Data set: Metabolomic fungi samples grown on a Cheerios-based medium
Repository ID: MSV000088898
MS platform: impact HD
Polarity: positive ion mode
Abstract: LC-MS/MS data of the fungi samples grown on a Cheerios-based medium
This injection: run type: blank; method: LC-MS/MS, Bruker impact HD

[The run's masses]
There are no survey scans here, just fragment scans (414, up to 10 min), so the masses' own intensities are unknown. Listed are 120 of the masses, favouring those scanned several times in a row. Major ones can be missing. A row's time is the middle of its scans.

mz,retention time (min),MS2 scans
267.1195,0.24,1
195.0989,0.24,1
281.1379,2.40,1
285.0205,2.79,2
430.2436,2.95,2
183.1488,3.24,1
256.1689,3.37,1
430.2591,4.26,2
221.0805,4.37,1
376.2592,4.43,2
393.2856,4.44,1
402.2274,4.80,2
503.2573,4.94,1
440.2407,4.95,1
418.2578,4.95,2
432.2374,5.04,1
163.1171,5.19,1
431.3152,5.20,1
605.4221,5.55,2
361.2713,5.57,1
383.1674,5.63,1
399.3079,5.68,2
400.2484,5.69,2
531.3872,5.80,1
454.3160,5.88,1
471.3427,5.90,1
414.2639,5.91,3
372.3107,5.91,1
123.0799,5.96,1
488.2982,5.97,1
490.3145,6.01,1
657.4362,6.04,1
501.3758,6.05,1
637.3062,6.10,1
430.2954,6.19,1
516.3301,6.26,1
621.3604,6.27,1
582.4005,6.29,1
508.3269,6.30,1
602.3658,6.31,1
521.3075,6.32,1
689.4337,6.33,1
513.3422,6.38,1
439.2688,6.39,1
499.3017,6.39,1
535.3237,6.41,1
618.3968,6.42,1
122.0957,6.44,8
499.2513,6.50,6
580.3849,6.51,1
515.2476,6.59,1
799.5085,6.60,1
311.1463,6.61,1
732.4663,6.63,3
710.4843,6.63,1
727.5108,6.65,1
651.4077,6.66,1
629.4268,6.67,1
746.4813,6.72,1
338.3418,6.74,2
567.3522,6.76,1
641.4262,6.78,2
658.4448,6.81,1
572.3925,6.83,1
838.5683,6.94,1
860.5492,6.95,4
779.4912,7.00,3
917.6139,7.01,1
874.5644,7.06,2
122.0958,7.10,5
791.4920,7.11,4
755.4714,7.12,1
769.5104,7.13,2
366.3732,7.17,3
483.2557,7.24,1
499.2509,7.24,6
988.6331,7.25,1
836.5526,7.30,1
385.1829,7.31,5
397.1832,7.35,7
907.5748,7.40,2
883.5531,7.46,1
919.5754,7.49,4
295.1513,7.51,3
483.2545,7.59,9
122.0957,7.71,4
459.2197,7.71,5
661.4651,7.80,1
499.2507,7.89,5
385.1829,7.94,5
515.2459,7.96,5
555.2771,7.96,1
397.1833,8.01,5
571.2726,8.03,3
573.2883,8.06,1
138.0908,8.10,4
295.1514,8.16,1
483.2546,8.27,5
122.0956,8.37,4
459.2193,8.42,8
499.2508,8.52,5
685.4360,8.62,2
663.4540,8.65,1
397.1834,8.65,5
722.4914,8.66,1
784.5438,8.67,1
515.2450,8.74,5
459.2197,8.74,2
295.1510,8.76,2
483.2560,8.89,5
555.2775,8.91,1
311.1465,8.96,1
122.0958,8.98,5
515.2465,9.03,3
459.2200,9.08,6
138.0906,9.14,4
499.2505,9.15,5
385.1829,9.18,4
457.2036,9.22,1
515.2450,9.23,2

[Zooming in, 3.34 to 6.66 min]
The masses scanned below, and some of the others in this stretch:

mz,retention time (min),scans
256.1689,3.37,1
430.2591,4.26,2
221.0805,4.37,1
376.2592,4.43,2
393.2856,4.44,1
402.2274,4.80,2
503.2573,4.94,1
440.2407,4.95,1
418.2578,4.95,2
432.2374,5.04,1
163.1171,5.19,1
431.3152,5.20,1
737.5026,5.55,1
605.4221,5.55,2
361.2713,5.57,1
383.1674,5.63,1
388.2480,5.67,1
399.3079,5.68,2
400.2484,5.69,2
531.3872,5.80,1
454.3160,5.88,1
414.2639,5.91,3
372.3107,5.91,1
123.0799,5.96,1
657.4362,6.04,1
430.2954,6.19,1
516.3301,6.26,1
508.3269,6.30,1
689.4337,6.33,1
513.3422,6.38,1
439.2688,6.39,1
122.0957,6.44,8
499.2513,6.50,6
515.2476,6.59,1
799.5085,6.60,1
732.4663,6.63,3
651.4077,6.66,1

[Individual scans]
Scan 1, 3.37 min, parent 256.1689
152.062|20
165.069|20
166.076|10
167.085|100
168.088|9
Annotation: Composition C17H22NO+; not identified further. Estimated probability 1.00. Class: Benzene and substituted derivatives.
Annotated peaks:
167.085: C13H11+ (loss of C4H11NO)

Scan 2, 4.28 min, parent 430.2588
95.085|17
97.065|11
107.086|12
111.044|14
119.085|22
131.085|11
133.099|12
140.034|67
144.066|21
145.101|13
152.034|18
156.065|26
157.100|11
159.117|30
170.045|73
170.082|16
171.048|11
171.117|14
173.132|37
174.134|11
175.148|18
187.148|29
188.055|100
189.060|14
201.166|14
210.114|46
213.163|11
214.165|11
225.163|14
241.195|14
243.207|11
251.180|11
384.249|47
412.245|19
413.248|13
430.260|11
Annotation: C25H36NO5+; most likely C25H35NO5 as [M+H]+. No structure assigned. Estimated probability 0.95.
Annotated peaks:
95.085: C7H11+
97.065: C6H9O+
107.086: C8H11+
111.044: C6H7O2+
119.085: C9H11+
131.085: C10H11+
140.034: C6H6NO3+
144.066: C6H10NO3+
145.101: C11H13+
152.034: C7H6NO3+
156.065: C7H10NO3+
157.100: C12H13+
159.117: C12H15+
170.045: C7H8NO4+
170.082: C8H12NO3+
171.117: C13H15+
173.132: C13H17+
175.148: C13H19+
187.148: C14H19+
188.055: C7H10NO5+
210.114: C11H16NO3+
213.163: C16H21+
225.163: C17H21+
241.195: C18H25+
251.180: C19H23+
412.245: C25H34NO4+ (loss of H2O)
430.260: C25H36NO5+ precursor
Candidates for C25H35NO5 [M+H]+, with the chance of each:
CC1=CC2CC(C)CCC2C2(C)C(=C3C(=O)C(CO)N(C)C3=O)OC(C=CC(C)O)C12 (14%)
not listed (86%)

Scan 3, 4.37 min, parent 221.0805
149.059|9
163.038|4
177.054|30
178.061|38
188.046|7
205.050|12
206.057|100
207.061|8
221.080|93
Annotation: Formula C12H12O4, ion [M+H]+. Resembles Eugenitin (COc1cc2oc(C)cc(=O)c2c(O)c1C) but not peak for peak; possibly an isomer.
Annotated peaks:
149.059: C9H9O2+ (loss of C3H4O2)
177.054: C10H9O3+ (loss of C2H4O)
205.050: C11H9O4+ (loss of CH4)
221.080: C12H13O4+ precursor

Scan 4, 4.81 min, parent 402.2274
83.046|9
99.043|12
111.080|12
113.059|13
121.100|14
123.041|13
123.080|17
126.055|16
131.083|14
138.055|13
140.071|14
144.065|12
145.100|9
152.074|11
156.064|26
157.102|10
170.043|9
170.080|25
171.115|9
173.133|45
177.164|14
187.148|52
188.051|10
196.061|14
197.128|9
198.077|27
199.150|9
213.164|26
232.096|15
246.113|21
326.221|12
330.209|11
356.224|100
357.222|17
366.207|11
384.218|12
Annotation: C23H32NO5+; most likely C23H31NO5 as [M+H]+. No structure assigned. Estimated probability 0.92.
Annotated peaks:
99.043: C5H7O2+
111.080: C7H11O+
113.059: C6H9O2+
121.100: C9H13+
126.055: C6H8NO2+
138.055: C7H8NO2+
140.071: C7H10NO2+
144.065: C6H10NO3+
145.100: C11H13+
170.080: C8H12NO3+
171.115: C13H15+
173.133: C13H17+
177.164: C13H21+
187.148: C14H19+
196.061: C9H10NO4+
198.077: C9H12NO4+
213.164: C16H21+
232.096: C13H14NO3+
246.113: C14H16NO3+
356.224: C22H30NO3+ (loss of CH2O2)
366.207: C23H28NO3+ (loss of 2 H2O)
384.218: C23H30NO4+ (loss of H2O)

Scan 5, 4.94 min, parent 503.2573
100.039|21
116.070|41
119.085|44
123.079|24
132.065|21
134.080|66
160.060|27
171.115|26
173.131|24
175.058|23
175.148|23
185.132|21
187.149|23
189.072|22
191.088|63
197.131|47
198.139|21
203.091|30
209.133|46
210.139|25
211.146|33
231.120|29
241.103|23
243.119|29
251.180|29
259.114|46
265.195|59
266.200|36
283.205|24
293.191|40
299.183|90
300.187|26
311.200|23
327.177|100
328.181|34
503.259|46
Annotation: Formula candidates: C27H39N2O5S+, score 0.12. Low-mass fragments fit 134.080 C5H12NO3+, 132.065 C5H10NO3+, 119.085 C9H11+, 116.070 C5H10NO2+, 100.039 C4H6NO2+.

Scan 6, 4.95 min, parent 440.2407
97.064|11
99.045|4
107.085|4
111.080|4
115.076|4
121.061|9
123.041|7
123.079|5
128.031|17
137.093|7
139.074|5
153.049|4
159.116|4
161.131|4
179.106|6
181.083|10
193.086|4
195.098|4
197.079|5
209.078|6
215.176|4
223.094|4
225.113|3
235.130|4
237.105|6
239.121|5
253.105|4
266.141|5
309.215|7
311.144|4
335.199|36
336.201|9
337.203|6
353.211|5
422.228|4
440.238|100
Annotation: Best ion formula, uncertain: C24H35NNaO5+. Estimated probability 0.53.
Annotated peaks:
97.064: C6H9O+
99.045: C5H7O2+
107.085: C8H11+
111.080: C7H11O+
115.076: C6H11O2+
121.061: C6H10NaO+
128.031: C3H7NNaO3+
137.093: C7H14NaO+
159.116: C12H15+
161.131: C12H17+
179.106: C11H15O2+
193.086: C11H13O3+
223.094: C10H16NaO4+
225.113: C12H17O4+
235.130: C12H20NaO3+
422.228: C24H33NNaO4+ (loss of H2O)
440.238: C24H35NNaO5+ precursor

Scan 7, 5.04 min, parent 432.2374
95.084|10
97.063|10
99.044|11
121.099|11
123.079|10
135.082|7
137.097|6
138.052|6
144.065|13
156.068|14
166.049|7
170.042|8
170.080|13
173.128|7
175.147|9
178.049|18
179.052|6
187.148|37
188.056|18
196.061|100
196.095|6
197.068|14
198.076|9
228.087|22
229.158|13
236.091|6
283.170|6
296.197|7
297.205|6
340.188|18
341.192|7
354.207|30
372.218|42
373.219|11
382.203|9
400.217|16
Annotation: Best ion formula, uncertain: C24H34NO6+. Estimated probability 0.89.
Annotated peaks:
95.084: C7H11+
99.044: C5H7O2+
137.097: C9H13O+
144.065: C6H10NO3+
166.049: C8H8NO3+
170.080: C8H12NO3+
175.147: C13H19+
178.049: C9H8NO3+
187.148: C14H19+
188.056: C7H10NO5+
196.061: C9H10NO4+
196.095: C10H14NO3+
198.076: C9H12NO4+
228.087: C10H14NO5+
229.158: C16H21O+
236.091: C12H14NO4+
283.170: C19H23O2+
297.205: C17H29O4+
340.188: C21H26NO3+ (loss of C3H8O3)
354.207: C22H28NO3+ (loss of C2H6O3)
372.218: C22H30NO4+ (loss of C2H4O2)
382.203: C23H28NO4+

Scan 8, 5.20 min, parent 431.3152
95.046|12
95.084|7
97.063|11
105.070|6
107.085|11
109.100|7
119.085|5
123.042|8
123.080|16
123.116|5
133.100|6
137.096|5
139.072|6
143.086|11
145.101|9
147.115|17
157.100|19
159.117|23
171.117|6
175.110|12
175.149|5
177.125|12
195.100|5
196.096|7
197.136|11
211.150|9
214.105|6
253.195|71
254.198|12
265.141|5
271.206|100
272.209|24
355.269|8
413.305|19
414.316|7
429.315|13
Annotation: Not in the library, but it fragments like diosgenin (CC1CCC2(OC1)OC1CC3C4CC=C5CC(O)CCC5(C)C4CCC3(C)C1C2C) offset by +15.9949 = +O. That gives C27H42O4 ([M+H]+). The link is tentative.
Annotated peaks:
105.070: C8H9+
107.085: C8H11+
109.100: C8H13+
119.085: C9H11+
133.100: C10H13+
137.096: C9H13O+
143.086: C11H11+
145.101: C11H13+
147.115: C11H15+
157.100: C12H13+
159.117: C12H15+
171.117: C13H15+
175.110: C12H15O+
253.195: C19H25+
271.206: C19H27O+

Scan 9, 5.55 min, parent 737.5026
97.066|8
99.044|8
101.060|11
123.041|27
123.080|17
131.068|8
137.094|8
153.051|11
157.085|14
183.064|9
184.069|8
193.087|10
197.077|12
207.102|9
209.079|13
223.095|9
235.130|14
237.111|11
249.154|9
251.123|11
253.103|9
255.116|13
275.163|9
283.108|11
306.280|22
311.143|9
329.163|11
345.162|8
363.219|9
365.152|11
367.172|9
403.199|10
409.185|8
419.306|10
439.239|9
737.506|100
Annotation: Low-mass fragments fit 101.060 C5H9O2+, 97.066 C6H9O+.

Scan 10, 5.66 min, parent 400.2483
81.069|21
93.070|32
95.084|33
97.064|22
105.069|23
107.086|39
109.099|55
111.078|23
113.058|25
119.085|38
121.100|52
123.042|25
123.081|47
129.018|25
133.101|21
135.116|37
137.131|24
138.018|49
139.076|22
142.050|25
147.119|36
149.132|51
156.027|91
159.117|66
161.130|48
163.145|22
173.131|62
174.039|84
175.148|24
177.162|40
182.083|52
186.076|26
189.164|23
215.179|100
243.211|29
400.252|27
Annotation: C24H34NO4+; most likely C24H33NO4 as [M+H]+. No structure assigned. Estimated probability 0.94.
Annotated peaks:
81.069: C6H9+
93.070: C7H9+
95.084: C7H11+
97.064: C6H9O+
105.069: C8H9+
107.086: C8H11+
119.085: C9H11+
121.100: C9H13+
129.018: C5H5O4+
133.101: C10H13+
135.116: C10H15+
137.131: C10H17+
138.018: C6H4NO3+
139.076: C8H11O2+
142.050: C6H8NO3+
149.132: C11H17+
159.117: C12H15+
173.131: C13H17+
175.148: C13H19+
186.076: C8H12NO4+
189.164: C14H21+
215.179: C16H23+
243.211: C18H27+
Candidates for C24H33NO4 [M+H]+, with the chance of each:
Beauversetin, CC=CC=CC1C(C)=CC2CC(C)CCC2C1(C)C(O)=C1C(=O)NC(CO)C1=O (20%)
Altersetin, CC=CC=CC1C=CC2CC(C)CCC2C1(C)C(=O)C1=C(O)C(C(C)O)NC1=O (9%)
not listed (71%)

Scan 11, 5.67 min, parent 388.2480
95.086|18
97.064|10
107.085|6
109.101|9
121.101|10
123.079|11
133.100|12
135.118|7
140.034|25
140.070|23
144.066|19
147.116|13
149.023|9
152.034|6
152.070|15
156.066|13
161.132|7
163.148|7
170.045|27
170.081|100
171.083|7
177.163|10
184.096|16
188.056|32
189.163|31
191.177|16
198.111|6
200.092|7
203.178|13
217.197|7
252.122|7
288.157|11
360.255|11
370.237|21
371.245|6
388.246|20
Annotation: C23H34NO4+; most likely C23H33NO4 as [M+H]+. No structure assigned. Estimated probability 0.97.
Annotated peaks:
95.086: C7H11+
97.064: C6H9O+
107.085: C8H11+
109.101: C8H13+
121.101: C9H13+
133.100: C10H13+
140.034: C6H6NO3+
140.070: C7H10NO2+
144.066: C6H10NO3+
147.116: C11H15+
149.023: C8H5O3+
152.034: C7H6NO3+
152.070: C8H10NO2+
156.066: C7H10NO3+
161.132: C12H17+
163.148: C12H19+
170.045: C7H8NO4+
170.081: C8H12NO3+
177.163: C13H21+
184.096: C9H14NO3+
189.163: C14H21+
198.111: C10H16NO3+
200.092: C9H14NO4+
203.178: C15H23+
252.122: C13H18NO4+
288.157: C17H22NO3+
360.255: C22H34NO3+ (loss of CO)
370.237: C23H32NO3+ (loss of H2O)
388.246: C23H34NO4+ precursor
Candidates for C23H33NO4 [M+H]+, with the chance of each:
CC=CC1C(C)=CC2CCC(C)CC2C1(C)C(=O)c1c(O)c(CO)n(C)c1O (31%)
CJ-21, CC=CC1C(C)=CC2CC(C)CCC2C1(C)C(O)=C1C(=O)C(CO)N(C)C1=O (20%)
not listed (49%)

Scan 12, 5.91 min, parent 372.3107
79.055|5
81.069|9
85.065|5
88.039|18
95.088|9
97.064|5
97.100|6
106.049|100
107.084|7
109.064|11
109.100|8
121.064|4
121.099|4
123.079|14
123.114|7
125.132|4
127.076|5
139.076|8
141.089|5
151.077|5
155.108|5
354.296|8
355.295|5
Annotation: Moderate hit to Ser-C18:0, CCCCCCCCCCCCCCCCCC(=O)NC(CO)C(=O)O; C21H41NO4 as [M+H]+. The formula is firmer than the structure. Chain isomers are possible.
Annotated peaks:
81.069: C6H9+
88.039: C3H6NO2+
97.100: C7H13+
106.049: C3H8NO3+
109.100: C8H13+

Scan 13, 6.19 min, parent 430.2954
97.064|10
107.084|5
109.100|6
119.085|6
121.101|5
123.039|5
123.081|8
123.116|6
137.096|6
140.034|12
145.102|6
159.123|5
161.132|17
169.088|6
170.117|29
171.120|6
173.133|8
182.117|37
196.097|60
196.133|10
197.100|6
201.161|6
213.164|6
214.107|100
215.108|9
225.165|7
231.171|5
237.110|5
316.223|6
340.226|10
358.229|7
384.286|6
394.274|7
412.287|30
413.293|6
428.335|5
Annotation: Level 3: C26H39NO4 | [M+H]+ | CCC(C)c1c(O)c(C(=O)C2C3C(C)CC(C)CC3C=CC2C2(C)OC2C)c(O)n1C or isomer.
Annotated peaks:
97.064: C6H9O+
107.084: C8H11+
119.085: C9H11+
121.101: C9H13+
140.034: C6H6NO3+
145.102: C11H13+
161.132: C12H17+
170.117: C9H16NO2+
182.117: C10H16NO2+
196.097: C10H14NO3+
196.133: C11H18NO2+
213.164: C16H21+
214.107: C10H16NO4+
340.226: C22H30NO2+ (loss of C4H10O2)
384.286: C25H38NO2+ (loss of CH2O2)
394.274: C26H36NO2+ (loss of 2 H2O)
412.287: C26H38NO3+ (loss of H2O)

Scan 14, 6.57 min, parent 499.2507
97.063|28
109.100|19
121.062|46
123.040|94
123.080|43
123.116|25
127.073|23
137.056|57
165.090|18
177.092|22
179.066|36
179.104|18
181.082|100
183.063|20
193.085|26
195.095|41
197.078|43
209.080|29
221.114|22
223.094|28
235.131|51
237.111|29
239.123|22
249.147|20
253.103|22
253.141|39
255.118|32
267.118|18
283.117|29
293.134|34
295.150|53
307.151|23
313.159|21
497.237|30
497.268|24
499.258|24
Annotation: Best ion formula, uncertain: C20H39N2O12+. This spectrum alone may not be enough to confirm it. Estimated probability 0.54.
Annotated peaks:
97.063: C6H9O+
109.100: C8H13+
123.116: C9H15+
165.090: C10H13O2+
177.092: C11H13O2+
193.085: C11H13O3+
221.114: C8H17N2O5+
223.094: C12H15O4+
235.131: C14H19O3+
239.123: C8H19N2O6+
249.147: C15H21O3+
253.103: C8H17N2O7+
253.141: C14H21O4+
267.118: C9H19N2O7+
293.134: C11H21N2O7+
295.150: C11H23N2O7+
307.151: C12H23N2O7+
313.159: C11H25N2O8+

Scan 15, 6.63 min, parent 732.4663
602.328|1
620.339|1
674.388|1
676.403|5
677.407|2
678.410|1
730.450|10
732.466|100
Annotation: Formula candidates: C41H66NO10+, score 0.14. Precursor loses C4H8 to 676.403.

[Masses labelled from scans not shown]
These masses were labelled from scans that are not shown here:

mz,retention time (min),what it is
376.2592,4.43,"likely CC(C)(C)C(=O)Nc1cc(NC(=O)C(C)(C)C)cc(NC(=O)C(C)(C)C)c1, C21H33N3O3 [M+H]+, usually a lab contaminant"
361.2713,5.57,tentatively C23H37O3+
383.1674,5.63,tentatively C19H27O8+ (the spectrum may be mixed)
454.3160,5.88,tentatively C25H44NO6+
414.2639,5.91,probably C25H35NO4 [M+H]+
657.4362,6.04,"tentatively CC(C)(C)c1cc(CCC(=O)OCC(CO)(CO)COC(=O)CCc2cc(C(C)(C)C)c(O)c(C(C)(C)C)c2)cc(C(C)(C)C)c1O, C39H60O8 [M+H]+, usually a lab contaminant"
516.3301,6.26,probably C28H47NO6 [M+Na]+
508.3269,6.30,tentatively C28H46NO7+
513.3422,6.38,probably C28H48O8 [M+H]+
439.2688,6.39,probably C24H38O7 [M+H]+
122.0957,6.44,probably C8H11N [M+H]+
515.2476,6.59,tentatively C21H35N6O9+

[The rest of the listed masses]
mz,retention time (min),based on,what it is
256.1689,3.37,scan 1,C17H22NO+
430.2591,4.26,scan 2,probably C25H35NO5 [M+H]+
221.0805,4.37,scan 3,"tentatively Eugenitin or an isomer, C12H12O4 [M+H]+"
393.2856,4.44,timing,"probably [M+NH4]+ of the molecule that gives 376.2592 (C21H33N3O3), usually a lab contaminant"
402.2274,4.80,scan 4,probably C23H31NO5 [M+H]+
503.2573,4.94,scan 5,no label
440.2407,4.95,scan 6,tentatively C24H35NNaO5+
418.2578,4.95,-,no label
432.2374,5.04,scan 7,tentatively C24H34NO6+
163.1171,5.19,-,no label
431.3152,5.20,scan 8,probably C27H42O4 [M+H]+
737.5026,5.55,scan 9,no label
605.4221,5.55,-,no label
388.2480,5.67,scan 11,probably C23H33NO4 [M+H]+
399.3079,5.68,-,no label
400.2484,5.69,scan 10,probably C24H33NO4 [M+H]+
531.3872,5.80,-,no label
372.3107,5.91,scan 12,"tentatively Ser-C18:0 or an isomer, C21H41NO4 [M+H]+"
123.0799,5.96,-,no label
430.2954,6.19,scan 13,"tentatively CCC(C)c1c(O)c(C(=O)C2C3C(C)CC(C)CC3C=CC2C2(C)OC2C)c(O)n1C or an isomer, C26H39NO4 [M+H]+"
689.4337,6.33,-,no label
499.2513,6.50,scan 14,tentatively C20H39N2O12+
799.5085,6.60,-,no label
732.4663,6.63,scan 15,no label
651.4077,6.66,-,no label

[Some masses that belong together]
- At 4.43 min, 2 masses probably come from one molecule, likely CC(C)(C)C(=O)Nc1cc(NC(=O)C(C)(C)C)cc(NC(=O)C(C)(C)C)c1 (C21H33N3O3), usually a lab contaminant: 376.2592 [M+H]+ and 393.2856 [M+NH4]+.